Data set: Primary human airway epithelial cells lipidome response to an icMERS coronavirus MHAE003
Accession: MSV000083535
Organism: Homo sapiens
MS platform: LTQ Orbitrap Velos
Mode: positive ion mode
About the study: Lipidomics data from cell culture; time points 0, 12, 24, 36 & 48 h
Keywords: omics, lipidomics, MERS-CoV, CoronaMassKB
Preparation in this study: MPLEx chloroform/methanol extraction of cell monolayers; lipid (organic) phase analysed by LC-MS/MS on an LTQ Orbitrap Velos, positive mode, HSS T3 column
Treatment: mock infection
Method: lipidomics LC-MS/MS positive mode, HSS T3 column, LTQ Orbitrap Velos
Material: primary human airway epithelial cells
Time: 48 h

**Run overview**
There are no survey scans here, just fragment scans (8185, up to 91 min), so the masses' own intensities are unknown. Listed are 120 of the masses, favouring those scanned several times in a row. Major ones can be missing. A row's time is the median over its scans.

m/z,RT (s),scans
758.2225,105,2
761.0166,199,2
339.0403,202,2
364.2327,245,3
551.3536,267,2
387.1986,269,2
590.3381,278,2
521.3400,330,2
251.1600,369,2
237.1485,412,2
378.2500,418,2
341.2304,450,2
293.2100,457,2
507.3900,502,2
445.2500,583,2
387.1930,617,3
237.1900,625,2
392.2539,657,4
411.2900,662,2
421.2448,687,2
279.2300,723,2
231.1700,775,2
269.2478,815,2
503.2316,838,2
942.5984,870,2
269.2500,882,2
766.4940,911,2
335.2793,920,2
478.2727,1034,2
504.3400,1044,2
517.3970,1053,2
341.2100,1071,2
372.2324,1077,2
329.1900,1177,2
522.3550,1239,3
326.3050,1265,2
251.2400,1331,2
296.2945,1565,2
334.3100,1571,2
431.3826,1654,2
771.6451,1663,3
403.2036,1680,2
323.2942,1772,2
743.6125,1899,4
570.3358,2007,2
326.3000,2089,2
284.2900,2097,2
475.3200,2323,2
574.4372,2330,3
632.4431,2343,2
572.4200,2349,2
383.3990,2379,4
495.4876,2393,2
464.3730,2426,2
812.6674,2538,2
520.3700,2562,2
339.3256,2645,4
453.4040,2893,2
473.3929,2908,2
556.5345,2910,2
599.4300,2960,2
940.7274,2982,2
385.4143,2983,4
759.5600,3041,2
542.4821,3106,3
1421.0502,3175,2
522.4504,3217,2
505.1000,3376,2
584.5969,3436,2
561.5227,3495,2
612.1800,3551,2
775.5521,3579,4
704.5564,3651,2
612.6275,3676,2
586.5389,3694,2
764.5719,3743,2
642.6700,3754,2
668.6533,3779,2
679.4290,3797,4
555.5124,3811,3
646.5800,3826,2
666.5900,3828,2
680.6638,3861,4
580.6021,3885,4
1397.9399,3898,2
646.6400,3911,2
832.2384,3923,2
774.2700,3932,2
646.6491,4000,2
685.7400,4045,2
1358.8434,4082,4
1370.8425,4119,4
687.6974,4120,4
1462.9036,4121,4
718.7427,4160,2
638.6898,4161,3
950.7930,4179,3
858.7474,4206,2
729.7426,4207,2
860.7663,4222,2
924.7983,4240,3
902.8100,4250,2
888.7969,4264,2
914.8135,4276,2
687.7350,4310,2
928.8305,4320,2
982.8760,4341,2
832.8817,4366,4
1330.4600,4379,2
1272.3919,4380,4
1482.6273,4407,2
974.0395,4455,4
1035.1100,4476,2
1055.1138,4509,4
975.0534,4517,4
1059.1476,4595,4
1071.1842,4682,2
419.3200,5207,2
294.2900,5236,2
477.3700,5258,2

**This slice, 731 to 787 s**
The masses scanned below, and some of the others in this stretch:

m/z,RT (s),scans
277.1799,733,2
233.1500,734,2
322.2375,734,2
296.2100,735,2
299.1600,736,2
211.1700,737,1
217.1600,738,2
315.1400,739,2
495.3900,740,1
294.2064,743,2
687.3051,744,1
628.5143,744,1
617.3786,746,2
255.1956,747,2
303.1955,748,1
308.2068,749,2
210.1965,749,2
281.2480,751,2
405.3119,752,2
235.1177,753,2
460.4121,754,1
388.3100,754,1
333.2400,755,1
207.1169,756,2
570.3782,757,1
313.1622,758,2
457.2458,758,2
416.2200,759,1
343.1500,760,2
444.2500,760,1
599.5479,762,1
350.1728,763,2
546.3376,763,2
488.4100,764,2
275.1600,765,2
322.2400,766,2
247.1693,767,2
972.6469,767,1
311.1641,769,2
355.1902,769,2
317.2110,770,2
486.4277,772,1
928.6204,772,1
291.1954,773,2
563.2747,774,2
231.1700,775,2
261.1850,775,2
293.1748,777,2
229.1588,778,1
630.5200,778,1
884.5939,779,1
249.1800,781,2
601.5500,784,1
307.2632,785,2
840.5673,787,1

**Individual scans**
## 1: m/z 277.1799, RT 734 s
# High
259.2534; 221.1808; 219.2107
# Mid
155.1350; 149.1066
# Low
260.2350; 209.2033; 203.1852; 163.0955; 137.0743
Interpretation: Composition C17H25O3+; not identified further. This scan alone may not settle the call. Some main peaks are unassigned, so the spectrum may be mixed.

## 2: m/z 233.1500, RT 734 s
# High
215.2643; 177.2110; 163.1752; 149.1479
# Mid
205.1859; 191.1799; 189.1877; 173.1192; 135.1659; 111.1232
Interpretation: Tentative composition C13H22NaO2+. Another ion of the same compound would help confirm this. Some main peaks are unassigned, so the spectrum may be mixed.

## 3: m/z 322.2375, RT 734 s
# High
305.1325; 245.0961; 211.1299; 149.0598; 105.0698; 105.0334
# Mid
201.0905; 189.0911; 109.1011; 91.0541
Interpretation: Tentative composition C19H32NO3+.
Peaks:
  91.0541: C7H7+
  105.0334: C7H5O+
  105.0698: C8H9+
  109.1011: C8H13+
  149.0598: C9H9O2+ (C10H23NO lost)

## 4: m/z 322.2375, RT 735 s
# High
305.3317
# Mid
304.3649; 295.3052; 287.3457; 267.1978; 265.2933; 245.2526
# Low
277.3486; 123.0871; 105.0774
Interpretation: Tentative composition C19H32NO3+. Some main peaks are unassigned, so the spectrum may be mixed.

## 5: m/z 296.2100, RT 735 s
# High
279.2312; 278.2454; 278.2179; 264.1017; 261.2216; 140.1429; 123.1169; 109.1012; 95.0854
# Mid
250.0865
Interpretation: Small ions: 140.1429 C9H18N+, 123.1169 C9H15+, 109.1012 C8H13+, 95.0854 C7H11+. Formula: undetermined. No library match.

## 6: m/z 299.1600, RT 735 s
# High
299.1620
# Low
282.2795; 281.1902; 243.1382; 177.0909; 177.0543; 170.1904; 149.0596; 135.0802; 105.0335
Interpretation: C17H24NaO3+; most likely C17H24O3 as [M+Na]+. No structure assigned. Another ion of the same compound would help confirm this.
Peaks:
  105.0335: C7H5O+ (C10H19NaO2 lost)
  135.0802: C9H11O+ (C8H13NaO2 lost)
  149.0596: C9H9O2+ (C8H15NaO lost)
  177.0543: C10H9O3+ (C7H15Na lost)
  177.0909: C11H13O2+ (C6H11NaO lost)
  243.1382: C16H19O2+
  299.1620: C17H24NaO3+ precursor

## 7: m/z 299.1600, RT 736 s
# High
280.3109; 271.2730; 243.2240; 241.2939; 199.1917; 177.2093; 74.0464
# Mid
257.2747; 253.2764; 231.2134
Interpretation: Tentative composition C17H24NaO3+. Another ion of the same compound would help confirm this. Some main peaks are unassigned, so the spectrum may be mixed.

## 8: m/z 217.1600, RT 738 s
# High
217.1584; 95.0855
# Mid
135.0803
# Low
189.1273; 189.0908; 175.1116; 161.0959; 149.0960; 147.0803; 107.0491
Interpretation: C15H21O+; most likely C15H20O as [M+H]+. No structure assigned.
Peaks:
  95.0855: C7H11+ (C8H10O lost)
  107.0491: C7H7O+ (C8H14 lost)
  135.0803: C9H11O+ (C6H10 lost)
  149.0960: C10H13O+ (C5H8 lost)
  161.0959: C11H13O+ (C4H8 lost)
  175.1116: C12H15O+ (C3H6 lost)
  189.1273: C13H17O+ (C2H4 lost)
  217.1584: C15H21O+ precursor

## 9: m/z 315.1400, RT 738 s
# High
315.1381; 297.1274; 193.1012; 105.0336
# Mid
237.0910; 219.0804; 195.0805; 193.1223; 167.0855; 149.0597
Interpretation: C22H19O2+; most likely C22H18O2 as [M+H]+. No structure assigned.
Possible structures for C22H18O2 [M+H]+ (probability):
  1,2,4-triphenylbutane-1,4-dione, O=C(CC(C(=O)c1ccccc1)c1ccccc1)c1ccccc1, p=0.46
  not listed, p=0.54
Peaks:
  105.0336: C7H5O+
  149.0597: C9H9O2+ (C13H10 lost)
  167.0855: C13H11+ (C9H8O2 lost)
  193.1012: C15H13+ (C7H6O2 lost)
  195.0805: C14H11O+ (C8H8O lost)
  219.0804: C16H11O+ (C6H8O lost)
  237.0910: C16H13O2+ (C6H6 lost)
  297.1274: C22H17O+ (H2O lost)
  315.1381: C22H19O2+ precursor

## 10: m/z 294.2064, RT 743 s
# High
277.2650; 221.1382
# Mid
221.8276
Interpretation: Tentative composition C17H28NO3+. Some main peaks are unassigned, so the spectrum may be mixed.

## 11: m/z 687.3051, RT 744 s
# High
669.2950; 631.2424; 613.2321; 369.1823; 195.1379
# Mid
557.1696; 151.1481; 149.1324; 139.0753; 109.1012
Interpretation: Losses from the precursor: H2O to 669.2950, C4H8 to 631.2424. Small ions: 151.1481 C11H19+, 149.1324 C11H17+, 109.1012 C8H13+. Candidate ion formulas, none certain: C42H43N2O7+, score 0.40. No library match.

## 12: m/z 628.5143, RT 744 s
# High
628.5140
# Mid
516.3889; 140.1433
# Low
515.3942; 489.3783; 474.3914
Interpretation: Reads as inorganic or metal-containing ion. This scan alone may not settle the call.

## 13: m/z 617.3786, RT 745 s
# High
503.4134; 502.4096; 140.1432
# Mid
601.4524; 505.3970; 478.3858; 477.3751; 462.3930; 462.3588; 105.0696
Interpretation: Small ions: 140.1432 C9H18N+, 105.0696 C8H9+. Formula: undetermined. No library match.

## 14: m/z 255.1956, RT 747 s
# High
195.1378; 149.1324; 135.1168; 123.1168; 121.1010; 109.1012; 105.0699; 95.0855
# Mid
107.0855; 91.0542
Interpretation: Composition C15H27O3+; not identified further.
Peaks:
  91.0542: C7H7+
  95.0855: C7H11+ (C8H16O3 lost)
  105.0699: C8H9+
  107.0855: C8H11+ (C7H16O3 lost)
  109.1012: C8H13+ (C7H14O3 lost)
  121.1010: C9H13+ (C6H14O3 lost)
  123.1168: C9H15+ (C6H12O3 lost)
  135.1168: C10H15+ (C5H12O3 lost)
  149.1324: C11H17+ (C4H10O3 lost)
  195.1378: C12H19O2+ (C3H8O lost)

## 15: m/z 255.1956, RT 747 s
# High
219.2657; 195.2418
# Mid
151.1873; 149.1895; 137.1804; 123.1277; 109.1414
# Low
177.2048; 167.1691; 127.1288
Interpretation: Composition C15H27O3+; not identified further. This scan alone may not settle the call. Some main peaks are unassigned, so the spectrum may be mixed.

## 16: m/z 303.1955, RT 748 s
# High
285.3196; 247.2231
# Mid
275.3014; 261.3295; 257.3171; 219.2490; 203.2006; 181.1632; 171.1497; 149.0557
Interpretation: Tentative composition C19H27O3+. This scan alone may not settle the call. Some main peaks are unassigned, so the spectrum may be mixed.

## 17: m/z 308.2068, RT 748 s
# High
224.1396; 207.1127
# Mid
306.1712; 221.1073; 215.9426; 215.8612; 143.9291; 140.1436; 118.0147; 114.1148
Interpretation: Small ions: 140.1436 C9H18N+. Formula: undetermined. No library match.

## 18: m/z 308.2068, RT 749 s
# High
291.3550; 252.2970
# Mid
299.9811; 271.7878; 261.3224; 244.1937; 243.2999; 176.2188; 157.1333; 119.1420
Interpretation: Tentative composition C14H30NO6+. Another ion of the same compound would help confirm this. Some main peaks are unassigned, so the spectrum may be mixed.

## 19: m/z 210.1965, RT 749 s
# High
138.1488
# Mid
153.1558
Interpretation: Composition C12H24N3+; not identified further. This scan alone may not settle the call. Some main peaks are unassigned, so the spectrum may be mixed.

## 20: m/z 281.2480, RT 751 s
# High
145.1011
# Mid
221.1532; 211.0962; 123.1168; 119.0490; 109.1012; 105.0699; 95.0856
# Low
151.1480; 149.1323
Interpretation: C18H33O2+; most likely C18H32O2 as [M+H]+. No structure assigned.
Peaks:
  95.0856: C7H11+ (C11H22O2 lost)
  105.0699: C8H9+
  109.1012: C8H13+ (C10H20O2 lost)
  123.1168: C9H15+ (C9H18O2 lost)
  145.1011: C11H13+
  149.1323: C11H17+ (C7H16O2 lost)
  151.1480: C11H19+ (C7H14O2 lost)

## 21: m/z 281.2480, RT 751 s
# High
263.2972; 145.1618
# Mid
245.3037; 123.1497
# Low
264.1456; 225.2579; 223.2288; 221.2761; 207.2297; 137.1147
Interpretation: Composition C18H33O2+; not identified further. This scan alone may not settle the call. Some main peaks are unassigned, so the spectrum may be mixed.

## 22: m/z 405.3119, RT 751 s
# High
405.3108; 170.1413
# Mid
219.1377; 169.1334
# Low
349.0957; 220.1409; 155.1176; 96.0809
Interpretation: Candidate ion formulas, none certain: C24H41N2O3+, score 0.18. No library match.

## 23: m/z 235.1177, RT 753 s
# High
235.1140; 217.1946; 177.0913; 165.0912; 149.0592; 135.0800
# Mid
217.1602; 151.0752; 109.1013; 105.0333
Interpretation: Formula: undetermined. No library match.

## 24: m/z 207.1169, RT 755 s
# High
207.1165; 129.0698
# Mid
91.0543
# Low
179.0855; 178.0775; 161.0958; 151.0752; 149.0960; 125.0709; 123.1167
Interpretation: Composition C16H15+; not identified further.
Peaks:
  91.0543: C7H7+ (C9H8 lost)
  129.0698: C10H9+ (C6H6 lost)
  179.0855: C14H11+ (C2H4 lost)
  207.1165: C16H15+ precursor

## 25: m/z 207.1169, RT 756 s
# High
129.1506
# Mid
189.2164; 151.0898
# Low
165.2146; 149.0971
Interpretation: Composition C16H15+; not identified further. This scan alone may not settle the call. Some main peaks are unassigned, so the spectrum may be mixed.

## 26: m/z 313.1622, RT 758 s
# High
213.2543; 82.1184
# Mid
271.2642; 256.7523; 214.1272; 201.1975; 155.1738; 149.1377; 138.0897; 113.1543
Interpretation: Tentative composition C14H26NaO6+. This scan alone may not settle the call. Some main peaks are unassigned, so the spectrum may be mixed.

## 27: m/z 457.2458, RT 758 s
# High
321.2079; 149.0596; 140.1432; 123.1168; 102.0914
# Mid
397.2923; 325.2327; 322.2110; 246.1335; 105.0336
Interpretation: Small ions: 140.1432 C9H18N+, 123.1168 C9H15+. Formula: undetermined. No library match.

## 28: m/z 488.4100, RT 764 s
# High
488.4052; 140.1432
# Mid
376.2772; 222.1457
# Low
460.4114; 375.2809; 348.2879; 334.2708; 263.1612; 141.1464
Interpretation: Small ions: 140.1432 C9H18N+. Candidate ion formulas, none certain: C31H54NO3+, score 0.35. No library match.

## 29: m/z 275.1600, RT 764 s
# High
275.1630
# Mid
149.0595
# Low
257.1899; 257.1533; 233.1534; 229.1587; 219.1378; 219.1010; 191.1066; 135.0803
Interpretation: Formula: undetermined. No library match.

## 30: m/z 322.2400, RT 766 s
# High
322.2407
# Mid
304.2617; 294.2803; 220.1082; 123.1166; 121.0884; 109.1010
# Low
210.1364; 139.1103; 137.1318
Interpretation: Small ions: 109.1010 C8H13+. Formula: undetermined. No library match.

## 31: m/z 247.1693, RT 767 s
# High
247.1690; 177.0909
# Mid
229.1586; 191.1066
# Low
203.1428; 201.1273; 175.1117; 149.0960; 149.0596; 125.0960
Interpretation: Composition C16H23O2+; not identified further.
Peaks:
  125.0960: C8H13O+ (C8H10O lost)
  149.0596: C9H9O2+ (C7H14 lost)
  149.0960: C10H13O+ (C6H10O lost)
  175.1117: C12H15O+ (C4H8O lost)
  177.0909: C11H13O2+ (C5H10 lost)
  191.1066: C12H15O2+ (C4H8 lost)
  201.1273: C14H17O+ (C2H6O lost)
  203.1428: C14H19O+ (C2H4O lost)
  229.1586: C16H21O+ (H2O lost)
  247.1690: C16H23O2+ precursor

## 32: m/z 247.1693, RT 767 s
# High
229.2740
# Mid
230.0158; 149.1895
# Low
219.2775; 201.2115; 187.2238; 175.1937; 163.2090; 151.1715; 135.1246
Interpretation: Composition C16H23O2+; not identified further. This scan alone may not settle the call. Some main peaks are unassigned, so the spectrum may be mixed.

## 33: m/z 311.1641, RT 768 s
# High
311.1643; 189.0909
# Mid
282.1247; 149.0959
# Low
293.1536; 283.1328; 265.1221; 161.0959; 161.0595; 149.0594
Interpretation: Composition C20H23O3+; not identified further.
Peaks:
  149.0594: C9H9O2+ (C11H14O lost)
  149.0959: C10H13O+ (C10H10O2 lost)
  161.0595: C10H9O2+ (C10H14O lost)
  161.0959: C11H13O+ (C9H10O2 lost)
  189.0909: C12H13O2+ (C8H10O lost)
  265.1221: C18H17O2+ (C2H6O lost)
  282.1247: C18H18O3+•
  283.1328: C18H19O3+ (C2H4 lost)
  293.1536: C20H21O2+ (H2O lost)
  311.1643: C20H23O3+ precursor

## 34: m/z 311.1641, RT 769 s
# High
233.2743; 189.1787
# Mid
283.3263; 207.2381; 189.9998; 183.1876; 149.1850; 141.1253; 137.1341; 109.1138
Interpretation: Composition C20H23O3+; not identified further. This scan alone may not settle the call. Some main peaks are unassigned, so the spectrum may be mixed.

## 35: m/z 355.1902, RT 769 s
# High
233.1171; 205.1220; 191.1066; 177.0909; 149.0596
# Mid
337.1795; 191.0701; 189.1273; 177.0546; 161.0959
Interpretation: Composition C22H27O4+; not identified further.
Peaks:
  149.0596: C9H9O2+
  161.0959: C11H13O+ (C11H14O3 lost)
  177.0546: C10H9O3+ (C12H18O lost)
  177.0909: C11H13O2+ (C11H14O2 lost)
  189.1273: C13H17O+ (C9H10O3 lost)
  191.0701: C11H11O3+ (C11H16O lost)
  191.1066: C12H15O2+ (C10H12O2 lost)
  205.1220: C13H17O2+ (C9H10O2 lost)
  233.1171: C14H17O3+ (C8H10O lost)
  337.1795: C22H25O3+ (H2O lost)

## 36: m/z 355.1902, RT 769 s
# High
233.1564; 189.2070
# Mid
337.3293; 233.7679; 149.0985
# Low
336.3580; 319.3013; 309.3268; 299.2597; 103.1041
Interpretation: Tentative composition C22H27O4+. Some main peaks are unassigned, so the spectrum may be mixed.

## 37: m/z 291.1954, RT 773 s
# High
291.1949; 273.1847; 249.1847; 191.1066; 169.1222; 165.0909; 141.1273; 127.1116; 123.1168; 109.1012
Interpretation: Composition C18H27O3+; not identified further.
Peaks:
  109.1012: C8H13+ (C10H14O3 lost)
  123.1168: C9H15+ (C9H12O3 lost)
  127.1116: C8H15O+ (C10H12O2 lost)
  141.1273: C9H17O+ (C9H10O2 lost)
  165.0909: C10H13O2+ (C8H14O lost)
  169.1222: C10H17O2+ (C8H10O lost)
  191.1066: C12H15O2+ (C6H12O lost)
  249.1847: C16H25O2+ (C2H2O lost)
  273.1847: C18H25O2+ (H2O lost)
  291.1949: C18H27O3+ precursor

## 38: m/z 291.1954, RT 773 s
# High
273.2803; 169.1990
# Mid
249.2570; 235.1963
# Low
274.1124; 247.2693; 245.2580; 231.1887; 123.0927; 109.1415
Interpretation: Composition C18H27O3+; not identified further. This scan alone may not settle the call. Some main peaks are unassigned, so the spectrum may be mixed.

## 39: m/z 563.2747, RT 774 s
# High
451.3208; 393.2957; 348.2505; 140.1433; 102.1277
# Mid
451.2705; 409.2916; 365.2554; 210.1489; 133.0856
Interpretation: Small ions: 140.1433 C9H18N+, 102.1277 C6H16N+. Formula: undetermined. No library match.

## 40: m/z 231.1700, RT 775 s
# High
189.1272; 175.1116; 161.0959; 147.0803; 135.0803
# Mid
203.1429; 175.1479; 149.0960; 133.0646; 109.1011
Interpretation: Small ions: 109.1011 C8H13+. Formula: undetermined. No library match.

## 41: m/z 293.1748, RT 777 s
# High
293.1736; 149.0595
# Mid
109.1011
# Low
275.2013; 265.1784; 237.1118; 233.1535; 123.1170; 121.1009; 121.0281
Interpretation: Composition C17H25O4+; not identified further.
Peaks:
  109.1011: C8H13+ (C9H12O4 lost)
  121.0281: C7H5O2+ (C10H20O2 lost)
  123.1170: C9H15+ (C8H10O4 lost)
  149.0595: C9H9O2+ (C8H16O2 lost)
  233.1535: C15H21O2+ (C2H4O2 lost)
  237.1118: C13H17O4+ (C4H8 lost)
  265.1784: C16H25O3+ (CO lost)
  293.1736: C17H25O4+ precursor

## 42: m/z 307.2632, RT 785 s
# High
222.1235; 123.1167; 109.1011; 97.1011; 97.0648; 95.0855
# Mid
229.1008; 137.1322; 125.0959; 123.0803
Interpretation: C20H35O2+; most likely C20H34O2 as [M+H]+. No structure assigned.
Peaks:
  95.0855: C7H11+
  97.0648: C6H9O+
  97.1011: C7H13+
  109.1011: C8H13+ (C12H22O2 lost)
  123.0803: C8H11O+ (C12H24O lost)
  123.1167: C9H15+ (C11H20O2 lost)
  125.0959: C8H13O+ (C12H22O lost)
  137.1322: C10H17+ (C10H18O2 lost)

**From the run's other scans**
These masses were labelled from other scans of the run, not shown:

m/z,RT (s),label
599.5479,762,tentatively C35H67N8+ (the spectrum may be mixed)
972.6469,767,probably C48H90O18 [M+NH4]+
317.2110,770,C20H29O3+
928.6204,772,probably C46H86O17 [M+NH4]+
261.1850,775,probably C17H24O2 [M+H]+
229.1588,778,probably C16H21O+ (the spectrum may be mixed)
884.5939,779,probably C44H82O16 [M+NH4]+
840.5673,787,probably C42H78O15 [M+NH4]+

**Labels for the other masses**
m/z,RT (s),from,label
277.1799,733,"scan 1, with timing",probably [M+H]+ of the molecule that gives 299.1600 (C17H24O3)
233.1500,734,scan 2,tentatively C13H22NaO2+ (the spectrum may be mixed)
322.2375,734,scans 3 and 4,tentatively C19H32NO3+
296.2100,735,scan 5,not assigned
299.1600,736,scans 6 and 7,probably C17H24O3 [M+Na]+
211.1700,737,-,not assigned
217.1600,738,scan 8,probably C15H20O [M+H]+
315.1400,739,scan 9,probably C22H18O2 [M+H]+
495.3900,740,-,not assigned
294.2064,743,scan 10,tentatively C17H28NO3+ (the spectrum may be mixed)
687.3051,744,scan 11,not assigned
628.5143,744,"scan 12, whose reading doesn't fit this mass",not assigned
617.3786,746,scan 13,not assigned
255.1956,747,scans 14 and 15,C15H27O3+
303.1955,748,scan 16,tentatively C19H27O3+ (the spectrum may be mixed)
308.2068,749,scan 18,tentatively C14H30NO6+ (the spectrum may be mixed)
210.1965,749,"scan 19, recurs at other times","probably C12H24N3+ (the spectrum may be mixed) (perhaps background, or a peak's tail)"
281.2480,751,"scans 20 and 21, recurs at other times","probably C18H32O2 [M+H]+ (perhaps background, or a peak's tail)"
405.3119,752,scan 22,not assigned
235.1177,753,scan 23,not assigned
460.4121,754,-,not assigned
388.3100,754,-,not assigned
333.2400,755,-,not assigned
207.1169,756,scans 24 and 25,C16H15+
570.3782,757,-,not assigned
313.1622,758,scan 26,tentatively C14H26NaO6+ (the spectrum may be mixed)
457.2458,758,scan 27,not assigned
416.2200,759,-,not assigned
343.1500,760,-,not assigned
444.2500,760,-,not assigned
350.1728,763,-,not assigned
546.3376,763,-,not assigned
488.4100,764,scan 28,not assigned
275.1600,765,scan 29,not assigned
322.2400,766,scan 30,not assigned
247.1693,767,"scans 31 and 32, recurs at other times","C16H23O2+ (perhaps background, or a peak's tail)"
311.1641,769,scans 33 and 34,C20H23O3+
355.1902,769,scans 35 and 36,C22H27O4+
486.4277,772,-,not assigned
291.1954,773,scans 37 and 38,C18H27O3+
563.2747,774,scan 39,not assigned
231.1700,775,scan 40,not assigned
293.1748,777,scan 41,C17H25O4+
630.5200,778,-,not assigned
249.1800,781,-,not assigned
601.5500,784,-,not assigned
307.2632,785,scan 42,probably C20H34O2 [M+H]+

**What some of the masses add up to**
- At 736 s, 2 masses probably come from one molecule, C17H24O3: 299.1600 [M+Na]+ and 277.1799 [M+H]+.